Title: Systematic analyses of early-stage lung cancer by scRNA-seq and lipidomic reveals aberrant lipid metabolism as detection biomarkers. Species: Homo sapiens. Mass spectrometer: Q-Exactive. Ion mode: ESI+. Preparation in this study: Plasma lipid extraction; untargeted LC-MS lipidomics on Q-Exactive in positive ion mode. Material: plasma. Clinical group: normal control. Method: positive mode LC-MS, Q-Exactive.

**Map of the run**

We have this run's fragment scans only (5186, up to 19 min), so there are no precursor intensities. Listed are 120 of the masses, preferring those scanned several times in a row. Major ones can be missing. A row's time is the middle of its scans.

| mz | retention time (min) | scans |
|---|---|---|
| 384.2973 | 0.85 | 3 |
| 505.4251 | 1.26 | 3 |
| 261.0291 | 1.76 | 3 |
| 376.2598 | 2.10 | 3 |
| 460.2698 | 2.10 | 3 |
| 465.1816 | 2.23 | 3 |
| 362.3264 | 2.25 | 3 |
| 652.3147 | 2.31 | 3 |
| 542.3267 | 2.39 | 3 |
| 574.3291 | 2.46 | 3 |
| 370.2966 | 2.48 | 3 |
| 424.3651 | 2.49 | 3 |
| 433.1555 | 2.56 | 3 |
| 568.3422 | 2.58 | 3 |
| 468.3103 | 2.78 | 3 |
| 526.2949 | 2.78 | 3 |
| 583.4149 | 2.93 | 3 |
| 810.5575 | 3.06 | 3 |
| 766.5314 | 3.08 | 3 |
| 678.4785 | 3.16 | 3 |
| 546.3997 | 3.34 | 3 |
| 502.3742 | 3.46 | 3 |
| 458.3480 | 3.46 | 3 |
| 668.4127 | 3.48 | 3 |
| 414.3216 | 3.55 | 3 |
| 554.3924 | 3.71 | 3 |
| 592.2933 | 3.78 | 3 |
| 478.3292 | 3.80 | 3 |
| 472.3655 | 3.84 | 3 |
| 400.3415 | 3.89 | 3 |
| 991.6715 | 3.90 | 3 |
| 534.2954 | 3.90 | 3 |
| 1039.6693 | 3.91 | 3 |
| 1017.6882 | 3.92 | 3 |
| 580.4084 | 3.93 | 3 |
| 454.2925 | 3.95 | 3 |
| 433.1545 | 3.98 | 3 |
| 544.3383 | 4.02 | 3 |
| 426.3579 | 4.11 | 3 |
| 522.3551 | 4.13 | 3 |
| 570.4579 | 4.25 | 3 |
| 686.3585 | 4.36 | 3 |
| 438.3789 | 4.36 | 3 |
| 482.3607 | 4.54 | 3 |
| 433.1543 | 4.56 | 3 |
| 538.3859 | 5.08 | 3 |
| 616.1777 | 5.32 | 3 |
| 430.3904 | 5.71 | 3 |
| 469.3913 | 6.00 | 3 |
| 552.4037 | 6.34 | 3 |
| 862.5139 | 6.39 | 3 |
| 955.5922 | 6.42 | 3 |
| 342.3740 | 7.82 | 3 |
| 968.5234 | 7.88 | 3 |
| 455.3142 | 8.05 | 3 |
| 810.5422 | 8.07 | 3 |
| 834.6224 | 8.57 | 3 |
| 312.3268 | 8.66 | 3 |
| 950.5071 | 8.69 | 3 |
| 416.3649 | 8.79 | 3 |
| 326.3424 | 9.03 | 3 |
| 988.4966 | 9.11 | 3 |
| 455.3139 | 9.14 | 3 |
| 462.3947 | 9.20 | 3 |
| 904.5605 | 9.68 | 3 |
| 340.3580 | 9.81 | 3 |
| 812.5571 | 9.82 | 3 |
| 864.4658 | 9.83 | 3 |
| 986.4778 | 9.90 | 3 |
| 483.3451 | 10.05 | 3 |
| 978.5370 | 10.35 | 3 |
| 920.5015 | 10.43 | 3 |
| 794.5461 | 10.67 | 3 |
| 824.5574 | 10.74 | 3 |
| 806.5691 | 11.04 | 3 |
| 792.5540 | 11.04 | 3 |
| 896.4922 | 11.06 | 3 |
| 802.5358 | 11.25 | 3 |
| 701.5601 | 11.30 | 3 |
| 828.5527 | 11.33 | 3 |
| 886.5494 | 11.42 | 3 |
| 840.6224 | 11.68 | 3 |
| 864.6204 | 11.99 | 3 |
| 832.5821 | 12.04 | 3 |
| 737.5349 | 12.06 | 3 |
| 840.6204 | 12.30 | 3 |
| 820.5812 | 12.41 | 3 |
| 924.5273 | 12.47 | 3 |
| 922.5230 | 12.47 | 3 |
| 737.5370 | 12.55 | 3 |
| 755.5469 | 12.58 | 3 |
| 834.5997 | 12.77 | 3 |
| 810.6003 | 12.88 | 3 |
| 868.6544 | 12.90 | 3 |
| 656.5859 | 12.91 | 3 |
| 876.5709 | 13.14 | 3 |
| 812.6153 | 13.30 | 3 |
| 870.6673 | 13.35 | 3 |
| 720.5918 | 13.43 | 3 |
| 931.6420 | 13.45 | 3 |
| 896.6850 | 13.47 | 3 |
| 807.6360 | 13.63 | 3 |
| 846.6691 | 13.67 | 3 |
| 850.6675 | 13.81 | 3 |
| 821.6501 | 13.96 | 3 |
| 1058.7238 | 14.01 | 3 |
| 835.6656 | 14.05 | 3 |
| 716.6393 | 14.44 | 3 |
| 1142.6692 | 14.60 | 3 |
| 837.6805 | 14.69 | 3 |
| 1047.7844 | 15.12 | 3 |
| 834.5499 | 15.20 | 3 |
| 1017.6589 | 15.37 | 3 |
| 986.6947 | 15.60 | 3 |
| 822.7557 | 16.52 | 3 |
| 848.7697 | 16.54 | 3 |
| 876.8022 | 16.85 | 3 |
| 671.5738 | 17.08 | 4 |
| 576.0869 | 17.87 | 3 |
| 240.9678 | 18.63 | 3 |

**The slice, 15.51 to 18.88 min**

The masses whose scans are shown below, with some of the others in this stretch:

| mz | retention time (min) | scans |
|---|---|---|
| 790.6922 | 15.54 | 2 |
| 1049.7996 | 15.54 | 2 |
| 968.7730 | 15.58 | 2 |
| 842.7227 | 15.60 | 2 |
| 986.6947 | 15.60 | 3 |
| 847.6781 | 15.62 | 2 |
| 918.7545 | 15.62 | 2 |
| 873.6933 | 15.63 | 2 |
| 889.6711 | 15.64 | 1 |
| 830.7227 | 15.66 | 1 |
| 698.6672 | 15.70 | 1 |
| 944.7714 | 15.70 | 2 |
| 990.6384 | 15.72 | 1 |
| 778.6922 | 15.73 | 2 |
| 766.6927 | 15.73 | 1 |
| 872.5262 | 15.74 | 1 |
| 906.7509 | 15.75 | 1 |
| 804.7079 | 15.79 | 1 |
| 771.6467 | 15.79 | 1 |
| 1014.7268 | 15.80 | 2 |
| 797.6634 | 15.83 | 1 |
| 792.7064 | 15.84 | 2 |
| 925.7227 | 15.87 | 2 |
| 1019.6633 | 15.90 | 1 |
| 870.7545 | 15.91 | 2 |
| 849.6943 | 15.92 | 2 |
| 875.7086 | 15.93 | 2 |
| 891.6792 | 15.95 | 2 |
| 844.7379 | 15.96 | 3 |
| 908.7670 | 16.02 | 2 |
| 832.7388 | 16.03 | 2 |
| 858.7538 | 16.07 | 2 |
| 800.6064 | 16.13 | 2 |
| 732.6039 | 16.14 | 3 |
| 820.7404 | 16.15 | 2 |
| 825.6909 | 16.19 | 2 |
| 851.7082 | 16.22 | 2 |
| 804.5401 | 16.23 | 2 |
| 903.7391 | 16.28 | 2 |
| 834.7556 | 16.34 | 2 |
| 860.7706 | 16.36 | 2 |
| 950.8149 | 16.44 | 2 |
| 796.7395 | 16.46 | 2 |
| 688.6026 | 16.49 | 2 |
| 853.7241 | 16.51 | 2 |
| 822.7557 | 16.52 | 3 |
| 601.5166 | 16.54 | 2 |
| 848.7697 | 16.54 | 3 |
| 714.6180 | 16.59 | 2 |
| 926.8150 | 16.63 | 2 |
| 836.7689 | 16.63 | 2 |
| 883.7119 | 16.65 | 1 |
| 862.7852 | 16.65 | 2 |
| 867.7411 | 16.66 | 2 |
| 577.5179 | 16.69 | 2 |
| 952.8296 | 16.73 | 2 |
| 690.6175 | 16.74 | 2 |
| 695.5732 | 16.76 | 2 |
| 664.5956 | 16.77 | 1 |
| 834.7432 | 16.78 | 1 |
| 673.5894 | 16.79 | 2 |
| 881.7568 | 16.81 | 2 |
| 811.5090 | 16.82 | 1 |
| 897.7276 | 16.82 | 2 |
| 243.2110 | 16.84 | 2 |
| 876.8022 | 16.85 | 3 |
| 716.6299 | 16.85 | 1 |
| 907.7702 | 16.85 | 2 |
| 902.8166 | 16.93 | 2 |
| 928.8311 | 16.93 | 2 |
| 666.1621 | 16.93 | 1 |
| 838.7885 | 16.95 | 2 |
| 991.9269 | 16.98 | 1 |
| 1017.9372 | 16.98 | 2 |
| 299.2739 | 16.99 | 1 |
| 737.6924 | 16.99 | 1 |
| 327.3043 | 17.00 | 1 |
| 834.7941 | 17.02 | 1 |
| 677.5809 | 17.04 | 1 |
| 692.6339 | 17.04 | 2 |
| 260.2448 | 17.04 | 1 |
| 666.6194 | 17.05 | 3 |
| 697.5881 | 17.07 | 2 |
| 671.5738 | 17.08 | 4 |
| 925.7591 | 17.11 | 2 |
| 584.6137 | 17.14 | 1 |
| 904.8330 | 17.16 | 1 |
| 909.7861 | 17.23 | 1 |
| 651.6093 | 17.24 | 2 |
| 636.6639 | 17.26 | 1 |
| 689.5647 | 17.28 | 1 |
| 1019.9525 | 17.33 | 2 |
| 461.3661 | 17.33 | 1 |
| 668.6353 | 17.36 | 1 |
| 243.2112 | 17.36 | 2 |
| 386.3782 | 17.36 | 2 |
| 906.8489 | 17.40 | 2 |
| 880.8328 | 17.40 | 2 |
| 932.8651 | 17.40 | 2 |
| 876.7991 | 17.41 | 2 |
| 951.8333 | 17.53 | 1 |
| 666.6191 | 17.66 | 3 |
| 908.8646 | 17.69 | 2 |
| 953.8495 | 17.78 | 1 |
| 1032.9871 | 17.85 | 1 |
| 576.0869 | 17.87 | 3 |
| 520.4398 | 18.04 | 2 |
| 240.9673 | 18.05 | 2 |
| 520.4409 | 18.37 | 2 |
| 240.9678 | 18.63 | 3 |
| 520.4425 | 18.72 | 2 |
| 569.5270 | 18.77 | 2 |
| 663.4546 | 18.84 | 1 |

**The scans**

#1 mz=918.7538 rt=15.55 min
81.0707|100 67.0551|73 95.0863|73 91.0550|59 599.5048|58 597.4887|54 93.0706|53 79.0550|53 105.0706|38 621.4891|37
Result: Level 3: TG 56:9 | C59H96O6 | [M+NH4]+. Sum composition; the individual chains are not resolved.
Fragment ions:
67.0551: C5H7+
79.0550: C6H7+
81.0707: C6H9+
91.0550: C7H7+
93.0706: C7H9+
95.0863: C7H11+
105.0706: C8H9+
597.4887: C39H65O4+
599.5048: C39H67O4+
621.4891: C41H65O4+

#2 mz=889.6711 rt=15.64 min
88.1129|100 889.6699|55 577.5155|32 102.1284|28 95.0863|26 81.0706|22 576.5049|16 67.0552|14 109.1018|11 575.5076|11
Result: The ion is C55H94KO6+. Likely class: Glycerolipids. Another ion of the same compound would help confirm this.
Fragment ions:
67.0552: C5H7+
81.0706: C6H9+
95.0863: C7H11+
109.1018: C8H13+
575.5076: C37H67O4+
577.5155: C39H70K+
889.6699: precursor

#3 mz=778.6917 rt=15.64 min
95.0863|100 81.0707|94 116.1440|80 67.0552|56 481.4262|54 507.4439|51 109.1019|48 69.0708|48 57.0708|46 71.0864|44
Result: The ion is C48H92NO6+. Likely class: Glycerolipids.
Fragment ions:
57.0708: C4H9+
67.0552: C5H7+
69.0708: C5H9+
71.0864: C5H11+
81.0707: C6H9+
95.0863: C7H11+
109.1019: C8H13+
481.4262: C30H57O4+
507.4439: C32H59O4+

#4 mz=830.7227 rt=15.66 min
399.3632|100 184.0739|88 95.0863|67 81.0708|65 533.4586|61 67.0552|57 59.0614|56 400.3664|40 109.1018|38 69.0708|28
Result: Precursor ion composition C52H96NO6+; no structure assigned.
Fragment ions:
67.0552: C5H7+
69.0708: C5H9+
81.0708: C6H9+
95.0863: C7H11+
109.1018: C8H13+
399.3632: C28H47O+
533.4586: C34H61O4+

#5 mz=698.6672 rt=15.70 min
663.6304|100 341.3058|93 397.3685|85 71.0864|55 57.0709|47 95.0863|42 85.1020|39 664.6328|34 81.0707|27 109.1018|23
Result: The ion is C43H88NO5+. Likely class: Glycerolipids.
Fragment ions:
57.0709: C4H9+
71.0864: C5H11+
81.0707: C6H9+
85.1020: C6H13+
95.0863: C7H11+
109.1018: C8H13+
341.3058: C21H41O3+
397.3685: C25H49O3+
663.6304: C43H83O4+ (H2O + NH3 lost)

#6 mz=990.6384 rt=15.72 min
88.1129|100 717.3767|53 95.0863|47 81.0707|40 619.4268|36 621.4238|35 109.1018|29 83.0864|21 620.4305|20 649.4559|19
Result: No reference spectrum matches. No confident formula. By mass alone: 109.1018 C8H13+, 95.0863 C7H11+, 88.1129 C5H14N+, 83.0864 C6H11+, 81.0707 C6H9+.

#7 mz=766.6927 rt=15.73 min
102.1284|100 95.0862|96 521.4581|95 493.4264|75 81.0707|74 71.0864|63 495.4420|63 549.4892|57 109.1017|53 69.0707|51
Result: The ion is C47H92NO6+. Likely class: Glycerolipids.
Fragment ions:
69.0707: C5H9+
71.0864: C5H11+
81.0707: C6H9+
95.0862: C7H11+
109.1017: C8H13+
493.4264: C31H57O4+
495.4420: C31H59O4+
521.4581: C33H61O4+
549.4892: C35H65O4+

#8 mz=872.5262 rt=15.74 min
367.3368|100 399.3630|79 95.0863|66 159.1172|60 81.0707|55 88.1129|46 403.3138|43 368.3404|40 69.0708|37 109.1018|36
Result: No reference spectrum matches. No confident formula. By mass alone: 109.1018 C8H13+, 95.0863 C7H11+, 88.1129 C5H14N+, 81.0707 C6H9+, 69.0708 C5H9+.

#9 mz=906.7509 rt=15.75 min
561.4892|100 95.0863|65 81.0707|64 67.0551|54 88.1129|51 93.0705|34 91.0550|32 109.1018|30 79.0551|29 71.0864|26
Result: The ion is C58H100NO6+. Likely class: Glycerolipids.
Fragment ions:
67.0551: C5H7+
71.0864: C5H11+
79.0551: C6H7+
81.0707: C6H9+
91.0550: C7H7+
93.0705: C7H9+
95.0863: C7H11+
109.1018: C8H13+
561.4892: C36H65O4+

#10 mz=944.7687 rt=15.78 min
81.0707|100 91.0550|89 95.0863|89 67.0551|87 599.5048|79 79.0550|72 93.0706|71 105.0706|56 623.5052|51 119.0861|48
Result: The ion is C61H102NO6+. Likely class: Glycerolipids.
Fragment ions:
67.0551: C5H7+
79.0550: C6H7+
81.0707: C6H9+
91.0550: C7H7+
93.0706: C7H9+
95.0863: C7H11+
105.0706: C8H9+
119.0861: C9H11+
599.5048: C39H67O4+
623.5052: C41H67O4+

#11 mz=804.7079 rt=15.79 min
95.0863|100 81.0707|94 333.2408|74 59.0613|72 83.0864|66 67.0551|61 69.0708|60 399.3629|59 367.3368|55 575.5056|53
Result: Precursor ion composition C50H94NO6+; no structure assigned.
Fragment ions:
67.0551: C5H7+
69.0708: C5H9+
81.0707: C6H9+
83.0864: C6H11+
95.0863: C7H11+
367.3368: C27H43+
399.3629: C28H47O+
575.5056: C37H67O4+

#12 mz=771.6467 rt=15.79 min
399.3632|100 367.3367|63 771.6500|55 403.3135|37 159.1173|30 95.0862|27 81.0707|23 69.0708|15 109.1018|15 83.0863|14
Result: Best ion formula, uncertain: C47H88NaO6+.
Fragment ions:
69.0708: C5H9+
81.0707: C6H9+
83.0863: C6H11+
95.0862: C7H11+
109.1018: C8H13+
159.1173: C12H15+
771.6500: precursor

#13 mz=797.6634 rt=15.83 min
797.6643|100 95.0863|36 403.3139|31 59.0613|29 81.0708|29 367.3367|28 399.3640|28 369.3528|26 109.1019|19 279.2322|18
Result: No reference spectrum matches. No confident formula. By mass alone: 109.1019 C8H13+, 95.0863 C7H11+, 81.0708 C6H9+, 59.0613 C2H7N2+.

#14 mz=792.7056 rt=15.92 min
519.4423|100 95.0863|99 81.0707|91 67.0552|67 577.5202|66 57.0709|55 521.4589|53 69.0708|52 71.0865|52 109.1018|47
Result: Lipid: TG 46:2 (C49H90O6, [M+NH4]+).
Fragment ions:
57.0709: C4H9+
67.0552: C5H7+
69.0708: C5H9+
71.0865: C5H11+
81.0707: C6H9+
95.0863: C7H11+
109.1018: C8H13+
519.4423: C33H59O4+
521.4589: C33H61O4+
577.5202: C37H69O4+

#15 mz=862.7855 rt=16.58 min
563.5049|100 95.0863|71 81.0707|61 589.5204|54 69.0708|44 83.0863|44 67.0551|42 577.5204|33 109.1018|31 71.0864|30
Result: Lipid: TG 51:2 (C54H100O6, [M+NH4]+).
Fragment ions:
67.0551: C5H7+
69.0708: C5H9+
71.0864: C5H11+
81.0707: C6H9+
83.0863: C6H11+
95.0863: C7H11+
109.1018: C8H13+
563.5049: C36H67O4+
577.5204: C37H69O4+
589.5204: C38H69O4+

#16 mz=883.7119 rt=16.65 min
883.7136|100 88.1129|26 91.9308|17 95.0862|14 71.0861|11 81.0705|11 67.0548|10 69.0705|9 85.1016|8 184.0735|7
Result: Elutes with scan 15, and the two masses fit one molecule, C54H100O6, as [M+NH4]+ there and [M+K]+ here. So this ion is probably C54H100KO6+.
Fragment ions:
67.0548: C5H7+
69.0705: C5H9+
71.0861: C5H11+
81.0705: C6H9+
85.1016: C6H13+
95.0862: C7H11+
883.7136: precursor

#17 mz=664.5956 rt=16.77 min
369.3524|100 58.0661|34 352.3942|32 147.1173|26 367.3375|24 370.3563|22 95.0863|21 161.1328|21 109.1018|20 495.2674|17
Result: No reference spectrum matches. No confident formula. By mass alone: 109.1018 C8H13+, 95.0863 C7H11+, 58.0661 C3H8N+.

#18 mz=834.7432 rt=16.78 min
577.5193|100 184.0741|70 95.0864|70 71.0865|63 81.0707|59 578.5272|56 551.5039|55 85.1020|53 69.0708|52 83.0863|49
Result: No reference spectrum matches. No confident formula. By mass alone: 95.0864 C7H11+, 85.1020 C6H13+, 83.0863 C6H11+, 81.0707 C6H9+, 71.0865 C5H11+, 69.0708 C5H9+.

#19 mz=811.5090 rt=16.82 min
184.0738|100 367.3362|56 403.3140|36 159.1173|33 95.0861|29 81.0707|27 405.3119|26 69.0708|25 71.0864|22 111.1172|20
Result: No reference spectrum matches. No confident formula. By mass alone: 111.1172 C8H15+, 95.0861 C7H11+, 81.0707 C6H9+, 71.0864 C5H11+, 69.0708 C5H9+.

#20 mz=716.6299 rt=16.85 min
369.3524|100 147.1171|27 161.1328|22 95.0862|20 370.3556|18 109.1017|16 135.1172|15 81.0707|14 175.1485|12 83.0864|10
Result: Tentatively the lipid CE 22:5 (C49H78O2, [M+NH4]+).
Fragment ions:
81.0707: C6H9+
83.0864: C6H11+
95.0862: C7H11+
109.1017: C8H13+
135.1172: C10H15+
147.1171: C11H15+
161.1328: C12H17+
175.1485: C13H19+
369.3524: C27H45+

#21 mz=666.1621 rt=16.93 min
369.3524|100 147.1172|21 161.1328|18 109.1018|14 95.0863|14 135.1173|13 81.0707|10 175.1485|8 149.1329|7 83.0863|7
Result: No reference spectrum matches. No confident formula. By mass alone: 135.1173 C10H15+, 109.1018 C8H13+, 95.0863 C7H11+, 83.0863 C6H11+, 81.0707 C6H9+.

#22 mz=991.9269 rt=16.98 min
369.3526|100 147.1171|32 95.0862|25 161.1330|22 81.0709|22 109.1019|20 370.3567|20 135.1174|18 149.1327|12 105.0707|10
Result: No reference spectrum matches. No confident formula. By mass alone: 135.1174 C10H15+, 109.1019 C8H13+, 105.0707 C8H9+, 95.0862 C7H11+, 81.0709 C6H9+.

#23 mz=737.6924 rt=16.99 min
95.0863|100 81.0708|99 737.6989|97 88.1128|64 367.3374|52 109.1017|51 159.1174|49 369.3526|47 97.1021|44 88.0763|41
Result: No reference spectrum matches. Ranked ion formulas (unconfirmed): C49H89N2O2+, score 0.35. By mass alone: 159.1174 C12H15+, 109.1017 C8H13+, 97.1021 C7H13+, 95.0863 C7H11+, 88.1128 C5H14N+, 88.0763 C4H10NO+, 81.0708 C6H9+.

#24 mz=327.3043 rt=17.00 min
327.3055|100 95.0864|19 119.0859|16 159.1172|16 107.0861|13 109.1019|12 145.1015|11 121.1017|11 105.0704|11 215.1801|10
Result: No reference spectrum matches. Ranked ion formulas (unconfirmed): C24H39+, score 0.82. Assuming C24H39+: assigned ions: 215.1801 C16H23+, 159.1172 C12H15+, 145.1015 C11H13+, 121.1017 C9H13+, 119.0859 C9H11+, 109.1019 C8H13+, 107.0861 C8H11+, 105.0704 C8H9+, 95.0864 C7H11+.

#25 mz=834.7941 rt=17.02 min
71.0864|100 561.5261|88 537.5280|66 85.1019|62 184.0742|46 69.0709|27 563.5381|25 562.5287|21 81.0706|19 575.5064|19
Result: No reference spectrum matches. No confident formula. By mass alone: 85.1019 C6H13+, 81.0706 C6H9+, 71.0864 C5H11+, 69.0709 C5H9+.

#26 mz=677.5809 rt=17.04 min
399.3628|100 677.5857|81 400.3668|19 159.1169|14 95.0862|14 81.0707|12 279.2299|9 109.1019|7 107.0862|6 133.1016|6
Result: Best ion formula, uncertain: C44H78NaO3+.
Fragment ions:
81.0707: C6H9+
95.0862: C7H11+
107.0862: C8H11+
109.1019: C8H13+
133.1016: C10H13+
159.1169: C12H15+
279.2299: C16H32NaO2+
677.5857: precursor

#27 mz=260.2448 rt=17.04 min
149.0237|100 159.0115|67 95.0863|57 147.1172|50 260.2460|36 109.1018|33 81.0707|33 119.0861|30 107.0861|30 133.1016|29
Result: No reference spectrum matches. No confident formula.

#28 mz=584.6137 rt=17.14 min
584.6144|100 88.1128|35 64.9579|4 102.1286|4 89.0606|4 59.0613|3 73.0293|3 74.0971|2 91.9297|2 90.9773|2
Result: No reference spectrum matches. Ranked ion formulas (unconfirmed): C41H78N+, score 0.29. By mass alone: 102.1286 C6H16N+, 89.0606 C4H9O2+, 88.1128 C5H14N+, 74.0971 C4H12N+, 73.0293 C3H5O2+, 59.0613 C2H7N2+.

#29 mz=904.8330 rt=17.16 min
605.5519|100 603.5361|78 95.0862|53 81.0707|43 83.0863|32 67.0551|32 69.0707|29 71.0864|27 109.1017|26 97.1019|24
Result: Lipid: TG 54:2 (C57H106O6, [M+NH4]+).
Fragment ions:
67.0551: C5H7+
69.0707: C5H9+
71.0864: C5H11+
81.0707: C6H9+
83.0863: C6H11+
95.0862: C7H11+
97.1019: C7H13+
109.1017: C8H13+
603.5361: C39H71O4+
605.5519: C39H73O4+

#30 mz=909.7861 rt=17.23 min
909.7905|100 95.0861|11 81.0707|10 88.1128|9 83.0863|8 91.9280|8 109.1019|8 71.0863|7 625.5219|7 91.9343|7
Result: Comes out with scan 29, and the two masses fit one molecule, C57H106O6, as [M+NH4]+ there and [M+Na]+ here. The ion is then C57H106NaO6+.
Fragment ions:
71.0863: C5H11+
81.0707: C6H9+
83.0863: C6H11+
95.0861: C7H11+
109.1019: C8H13+
625.5219: C39H70NaO4+
909.7905: precursor

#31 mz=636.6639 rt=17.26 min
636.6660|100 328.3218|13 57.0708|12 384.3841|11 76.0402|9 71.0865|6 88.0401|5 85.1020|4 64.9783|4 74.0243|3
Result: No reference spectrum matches. Ranked ion formulas (unconfirmed): C42H86NO2+, score 0.72. Assuming C42H86NO2+: assigned product ions: 384.3841 C24H50NO2+, 328.3218 C20H42NO2+, 88.0401 C3H6NO2+, 85.1020 C6H13+, 76.0402 C2H6NO2+, 74.0243 C2H4NO2+, 71.0865 C5H11+, 57.0708 C4H9+.

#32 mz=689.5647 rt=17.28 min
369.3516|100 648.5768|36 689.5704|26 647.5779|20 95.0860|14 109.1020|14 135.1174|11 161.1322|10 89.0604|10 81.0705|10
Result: Likely the lipid CE 18:1 (C45H78O2, [M+K]+). A better scan would help confirm this.
Fragment ions:
81.0705: C6H9+
95.0860: C7H11+
109.1020: C8H13+
135.1174: C10H15+
161.1322: C12H17+
369.3516: C27H45+
689.5704: precursor

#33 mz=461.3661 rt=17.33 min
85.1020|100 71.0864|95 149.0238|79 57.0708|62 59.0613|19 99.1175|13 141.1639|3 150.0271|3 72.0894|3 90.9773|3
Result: Tentatively CC(C)CCCCCCCCOC(=O)c1ccccc1C(=O)OCCCCCCCC(C)C or a related isomer (C29H48O4, [M+H]+). Likely class: Benzene and substituted derivatives.
Fragment ions:
57.0708: C4H9+
71.0864: C5H11+
85.1020: C6H13+
99.1175: C7H15+
149.0238: C8H5O3+
Candidates for C29H48O4 [M+H]+, with the chance of each:
CC(C)CCCCCCCCOC(=O)c1ccccc1C(=O)OCCCCCCCC(C)C (0.08)
1-O-decyl 2-O-undecyl benzene-1,2-dicarboxylate, CCCCCCCCCCCOC(=O)c1ccccc1C(=O)OCCCCCCCCCC (0.08)
CC(C)CCCCCCCCCCOC(=O)c1ccccc1C(=O)OCCCCCC(C)C (0.05)
1-O-decyl 2-O-(9-methyldecyl) benzene-1,2-dicarboxylate, CCCCCCCCCCOC(=O)c1ccccc1C(=O)OCCCCCCCCC(C)C (0.04)
2-O-(8-methylnonyl) 1-O-undecyl benzene-1,2-dicarboxylate, CCCCCCCCCCCOC(=O)c1ccccc1C(=O)OCCCCCCCC(C)C (0.03)
not listed (0.72)

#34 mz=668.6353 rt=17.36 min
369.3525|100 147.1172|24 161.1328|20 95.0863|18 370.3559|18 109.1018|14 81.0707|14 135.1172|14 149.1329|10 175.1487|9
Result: Elutes with scan 32, and together they fit one molecule, C45H78O2, as [M+K]+ there and [M+NH4]+ here. cholesteryl ester; CE 18:1; C45H78O2; [M+NH4]+.
Fragment ions:
81.0707: C6H9+
95.0863: C7H11+
109.1018: C8H13+
135.1172: C10H15+
147.1172: C11H15+
149.1329: C11H17+
161.1328: C12H17+
175.1487: C13H19+
369.3525: C27H45+

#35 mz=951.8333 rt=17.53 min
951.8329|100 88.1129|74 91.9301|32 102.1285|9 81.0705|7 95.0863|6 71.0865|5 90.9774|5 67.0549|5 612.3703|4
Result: The ion is C60H112NaO6+. Another ion of the same compound would help confirm this. Some main peaks are unassigned, so the spectrum may be mixed.

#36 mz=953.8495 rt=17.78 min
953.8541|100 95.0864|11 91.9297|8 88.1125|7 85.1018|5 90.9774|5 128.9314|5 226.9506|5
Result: Best ion formula, uncertain: C60H114NaO6+. Another ion of the same compound would help confirm this.

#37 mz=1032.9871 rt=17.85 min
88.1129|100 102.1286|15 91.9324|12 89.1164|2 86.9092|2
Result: Best ion formula, uncertain: C66H130NO6+.

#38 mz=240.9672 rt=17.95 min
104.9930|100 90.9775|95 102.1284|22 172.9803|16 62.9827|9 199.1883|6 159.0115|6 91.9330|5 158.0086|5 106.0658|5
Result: Probably not a sample metabolite as such: salt cluster ion, C4H5O6Na4+.

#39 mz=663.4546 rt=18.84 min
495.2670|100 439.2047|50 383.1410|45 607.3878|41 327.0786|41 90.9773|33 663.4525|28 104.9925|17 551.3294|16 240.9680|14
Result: Likely Tris(2,4-di-tert-butylphenyl)phosphate, CC(C)(C)c1ccc(OP(=O)(Oc2ccc(C(C)(C)C)cc2C(C)(C)C)Oc2ccc(C(C)(C)C)cc2C(C)(C)C)c(C(C)(C)C)c1 or a close isomer (C42H63O4P, [M+H]+). Likely class: Organic phosphoric acids and derivatives.
Fragment ions:
327.0786: C18H16O4P+
383.1410: C22H24O4P+
439.2047: C26H32O4P+
495.2670: C30H40O4P+
551.3294: C34H48O4P+
663.4525: precursor
Candidates for C42H63O4P [M+H]+, with the chance of each:
Tris(2,4-di-tert-butylphenyl)phosphate, CC(C)(C)c1ccc(OP(=O)(Oc2ccc(C(C)(C)C)cc2C(C)(C)C)Oc2ccc(C(C)(C)C)cc2C(C)(C)C)c(C(C)(C)C)c1 (0.50)
not listed (0.50)

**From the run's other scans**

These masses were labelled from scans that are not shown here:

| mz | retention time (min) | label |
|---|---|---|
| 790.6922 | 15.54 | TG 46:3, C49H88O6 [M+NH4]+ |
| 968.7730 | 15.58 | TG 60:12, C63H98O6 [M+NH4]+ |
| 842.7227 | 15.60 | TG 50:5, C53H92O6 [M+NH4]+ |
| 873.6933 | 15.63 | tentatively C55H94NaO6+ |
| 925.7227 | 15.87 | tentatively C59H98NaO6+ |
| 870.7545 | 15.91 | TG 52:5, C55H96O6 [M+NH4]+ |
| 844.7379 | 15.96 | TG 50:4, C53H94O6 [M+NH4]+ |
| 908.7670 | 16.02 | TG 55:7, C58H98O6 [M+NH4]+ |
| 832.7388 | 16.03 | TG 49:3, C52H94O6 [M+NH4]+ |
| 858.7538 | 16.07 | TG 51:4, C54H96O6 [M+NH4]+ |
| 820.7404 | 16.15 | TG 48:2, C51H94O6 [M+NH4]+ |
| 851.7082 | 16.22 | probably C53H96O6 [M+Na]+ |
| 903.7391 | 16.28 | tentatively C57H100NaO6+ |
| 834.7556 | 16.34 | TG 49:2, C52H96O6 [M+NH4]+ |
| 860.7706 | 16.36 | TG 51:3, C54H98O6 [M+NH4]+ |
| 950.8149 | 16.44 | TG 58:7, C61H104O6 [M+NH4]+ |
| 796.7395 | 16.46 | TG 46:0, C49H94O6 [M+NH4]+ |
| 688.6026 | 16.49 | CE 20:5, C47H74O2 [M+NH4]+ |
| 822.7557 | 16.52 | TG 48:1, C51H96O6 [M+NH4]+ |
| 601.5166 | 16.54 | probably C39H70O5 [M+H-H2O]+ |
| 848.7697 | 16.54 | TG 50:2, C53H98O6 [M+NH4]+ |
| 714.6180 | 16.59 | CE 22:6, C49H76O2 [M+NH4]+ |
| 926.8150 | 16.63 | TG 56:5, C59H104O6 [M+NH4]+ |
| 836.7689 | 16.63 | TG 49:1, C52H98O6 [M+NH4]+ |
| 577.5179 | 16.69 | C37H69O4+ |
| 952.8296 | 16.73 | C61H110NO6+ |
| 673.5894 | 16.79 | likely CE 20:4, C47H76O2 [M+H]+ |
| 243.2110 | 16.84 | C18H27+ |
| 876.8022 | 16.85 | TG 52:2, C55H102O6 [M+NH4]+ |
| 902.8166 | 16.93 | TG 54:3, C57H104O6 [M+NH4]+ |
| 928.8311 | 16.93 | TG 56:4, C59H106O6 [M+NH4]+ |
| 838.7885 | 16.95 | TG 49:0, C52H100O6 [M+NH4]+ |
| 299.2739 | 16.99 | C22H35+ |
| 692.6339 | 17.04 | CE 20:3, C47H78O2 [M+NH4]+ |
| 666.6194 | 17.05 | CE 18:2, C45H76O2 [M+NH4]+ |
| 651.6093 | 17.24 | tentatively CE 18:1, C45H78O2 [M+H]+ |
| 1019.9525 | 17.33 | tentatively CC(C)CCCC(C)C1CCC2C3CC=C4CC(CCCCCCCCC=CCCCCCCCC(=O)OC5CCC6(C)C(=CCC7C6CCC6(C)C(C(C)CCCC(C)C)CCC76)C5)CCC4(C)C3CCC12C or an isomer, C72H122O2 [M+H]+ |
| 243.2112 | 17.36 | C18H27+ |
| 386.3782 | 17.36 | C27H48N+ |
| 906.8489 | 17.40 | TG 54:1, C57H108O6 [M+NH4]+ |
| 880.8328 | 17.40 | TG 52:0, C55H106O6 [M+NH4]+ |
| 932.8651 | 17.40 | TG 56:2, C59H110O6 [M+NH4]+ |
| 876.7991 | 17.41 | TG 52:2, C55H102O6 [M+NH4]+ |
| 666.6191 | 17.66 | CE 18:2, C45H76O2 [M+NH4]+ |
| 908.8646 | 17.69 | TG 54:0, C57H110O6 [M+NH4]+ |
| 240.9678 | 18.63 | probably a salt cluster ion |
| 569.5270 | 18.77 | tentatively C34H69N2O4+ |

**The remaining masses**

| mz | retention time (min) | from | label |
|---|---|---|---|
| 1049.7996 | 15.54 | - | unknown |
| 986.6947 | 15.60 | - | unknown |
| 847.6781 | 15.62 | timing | probably [M+Na]+ of the molecule that gives 842.7227 (TG 50:5) |
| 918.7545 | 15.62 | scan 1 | TG 56:9, C59H96O6 [M+NH4]+ |
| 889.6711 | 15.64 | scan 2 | probably C55H94KO6+ |
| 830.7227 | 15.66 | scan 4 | C52H96NO6+ |
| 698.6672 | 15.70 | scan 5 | C43H88NO5+ |
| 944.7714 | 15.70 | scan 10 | C61H102NO6+ |
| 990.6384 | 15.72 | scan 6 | unknown |
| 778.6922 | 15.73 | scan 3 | C48H92NO6+ |
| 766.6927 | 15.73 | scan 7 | C47H92NO6+ |
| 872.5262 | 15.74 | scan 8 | unknown |
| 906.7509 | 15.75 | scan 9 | C58H100NO6+ |
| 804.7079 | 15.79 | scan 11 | C50H94NO6+ |
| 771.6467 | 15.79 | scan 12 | tentatively C47H88NaO6+ |
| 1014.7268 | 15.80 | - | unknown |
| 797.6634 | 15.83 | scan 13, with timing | probably [M+Na]+ of the molecule that gives 792.7064 (TG 46:2) |
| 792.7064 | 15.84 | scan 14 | TG 46:2, C49H90O6 [M+NH4]+ |
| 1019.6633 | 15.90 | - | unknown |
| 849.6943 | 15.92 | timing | probably [M+Na]+ of the molecule that gives 844.7379 (TG 50:4) |
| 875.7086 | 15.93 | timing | probably [M+Na]+ of the molecule that gives 870.7545 (TG 52:5) |
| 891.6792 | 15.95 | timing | probably [M+K]+ of the molecule that gives 870.7545 (TG 52:5) |
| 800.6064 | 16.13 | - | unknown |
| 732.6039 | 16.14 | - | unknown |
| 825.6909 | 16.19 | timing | probably [M+Na]+ of the molecule that gives 820.7404 (TG 48:2) |
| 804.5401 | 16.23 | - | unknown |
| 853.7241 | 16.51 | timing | probably [M+Na]+ of the molecule that gives 848.7697 (TG 50:2) |
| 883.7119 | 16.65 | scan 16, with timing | probably [M+K]+ of the molecule that gives 862.7852 (TG 51:2) |
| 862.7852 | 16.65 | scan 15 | TG 51:2, C54H100O6 [M+NH4]+ |
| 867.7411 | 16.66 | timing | probably [M+Na]+ of the molecule that gives 862.7852 (TG 51:2) |
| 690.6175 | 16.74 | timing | probably [M+NH4]+ of the molecule that gives 673.5894 (likely CE 20:4) |
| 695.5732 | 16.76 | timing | probably [M+Na]+ of the molecule that gives 673.5894 (likely CE 20:4) |
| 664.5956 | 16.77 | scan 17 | unknown |
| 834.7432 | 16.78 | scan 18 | unknown |
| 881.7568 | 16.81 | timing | probably [M+Na]+ of the molecule that gives 876.8022 (TG 52:2) |
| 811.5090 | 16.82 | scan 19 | unknown |
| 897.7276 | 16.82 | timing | probably [M+K]+ of the molecule that gives 876.8022 (TG 52:2) |
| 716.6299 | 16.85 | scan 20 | tentatively CE 22:5, C49H78O2 [M+NH4]+ |
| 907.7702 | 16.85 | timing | probably [M+Na]+ of the molecule that gives 902.8166 (TG 54:3) |
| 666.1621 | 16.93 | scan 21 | unknown |
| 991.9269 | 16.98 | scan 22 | unknown |
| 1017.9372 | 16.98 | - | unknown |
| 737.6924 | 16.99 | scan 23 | unknown |
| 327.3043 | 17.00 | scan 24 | unknown |
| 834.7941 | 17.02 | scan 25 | unknown |
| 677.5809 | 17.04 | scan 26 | tentatively C44H78NaO3+ |
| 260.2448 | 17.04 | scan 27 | unknown |
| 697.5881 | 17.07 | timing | probably [M+Na]+ of the molecule that gives 692.6339 (CE 20:3) |
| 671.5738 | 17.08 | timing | probably [M+Na]+ of the molecule that gives 666.6194 (CE 18:2) |
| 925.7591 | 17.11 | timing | probably [M+K]+ of the molecule that gives 904.8330 (TG 54:2) |
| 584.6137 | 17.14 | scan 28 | unknown |
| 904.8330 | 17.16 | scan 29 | TG 54:2, C57H106O6 [M+NH4]+ |
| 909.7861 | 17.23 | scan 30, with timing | probably [M+Na]+ of the molecule that gives 904.8330 (TG 54:2) |
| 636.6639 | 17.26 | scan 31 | unknown |
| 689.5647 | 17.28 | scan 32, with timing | probably [M+K]+ of the molecule that gives 668.6353 (CE 18:1) |
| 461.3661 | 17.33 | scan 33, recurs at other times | tentatively CC(C)CCCCCCCCOC(=O)c1ccccc1C(=O)OCCCCCCCC(C)C or an isomer, C29H48O4 [M+H]+, usually a lab contaminant (perhaps background, or a peak's tail) |
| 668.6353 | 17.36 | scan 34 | CE 18:1, C45H78O2 [M+NH4]+ |
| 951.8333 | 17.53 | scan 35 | probably C60H112NaO6+ (the spectrum may be mixed) |
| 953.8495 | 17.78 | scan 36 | tentatively C60H114NaO6+ |
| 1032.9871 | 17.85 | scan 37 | tentatively C66H130NO6+ |
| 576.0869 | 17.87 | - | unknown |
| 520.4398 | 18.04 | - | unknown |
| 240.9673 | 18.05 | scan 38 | probably a salt cluster ion |
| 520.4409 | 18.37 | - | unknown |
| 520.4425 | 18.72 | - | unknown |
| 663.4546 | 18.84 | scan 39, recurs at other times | likely Tris(2,4-di-tert-butylphenyl)phosphate or an isomer, C42H63O4P [M+H]+, usually a lab contaminant (perhaps background, or a peak's tail) |

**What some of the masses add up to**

- At 15.60 min, 2 masses probably come from one molecule, TG 50:5 (C53H92O6): 842.7227 [M+NH4]+ and 847.6781 [M+Na]+.
- At 15.84 min, 2 masses probably come from one molecule, TG 46:2 (C49H90O6): 792.7064 [M+NH4]+ and 797.6634 [M+Na]+.
- At 15.91 min, 3 masses probably come from one molecule, TG 52:5 (C55H96O6): 870.7545 [M+NH4]+, 875.7086 [M+Na]+ and 891.6792 [M+K]+.
- At 15.96 min, 2 masses probably come from one molecule, TG 50:4 (C53H94O6): 844.7379 [M+NH4]+ and 849.6943 [M+Na]+.
- At 16.15 min, 2 masses probably come from one molecule, TG 48:2 (C51H94O6): 820.7404 [M+NH4]+ and 825.6909 [M+Na]+.
- At 16.54 min, 2 masses probably come from one molecule, TG 50:2 (C53H98O6): 848.7697 [M+NH4]+ and 853.7241 [M+Na]+.
- At 16.65 min, 3 masses probably come from one molecule, TG 51:2 (C54H100O6): 862.7852 [M+NH4]+, 867.7411 [M+Na]+ and 883.7119 [M+K]+.
- At 16.79 min, 3 masses probably come from one molecule, likely CE 20:4 (C47H76O2): 673.5894 [M+H]+, 695.5732 [M+Na]+ and 690.6175 [M+NH4]+.
- At 16.85 min, 3 masses probably come from one molecule, TG 52:2 (C55H102O6): 876.8022 [M+NH4]+, 881.7568 [M+Na]+ and 897.7276 [M+K]+.
- At 16.93 min, 2 masses probably come from one molecule, TG 54:3 (C57H104O6): 902.8166 [M+NH4]+ and 907.7702 [M+Na]+.
- At 17.04 min, 2 masses probably come from one molecule, CE 20:3 (C47H78O2): 692.6339 [M+NH4]+ and 697.5881 [M+Na]+.
- At 17.05 min, 2 masses probably come from one molecule, CE 18:2 (C45H76O2): 666.6194 [M+NH4]+ and 671.5738 [M+Na]+.
- At 17.16 min, 3 masses probably come from one molecule, TG 54:2 (C57H106O6): 904.8330 [M+NH4]+, 909.7861 [M+Na]+ and 925.7591 [M+K]+.
- At 17.36 min, 2 masses probably come from one molecule, CE 18:1 (C45H78O2): 668.6353 [M+NH4]+ and 689.5647 [M+K]+.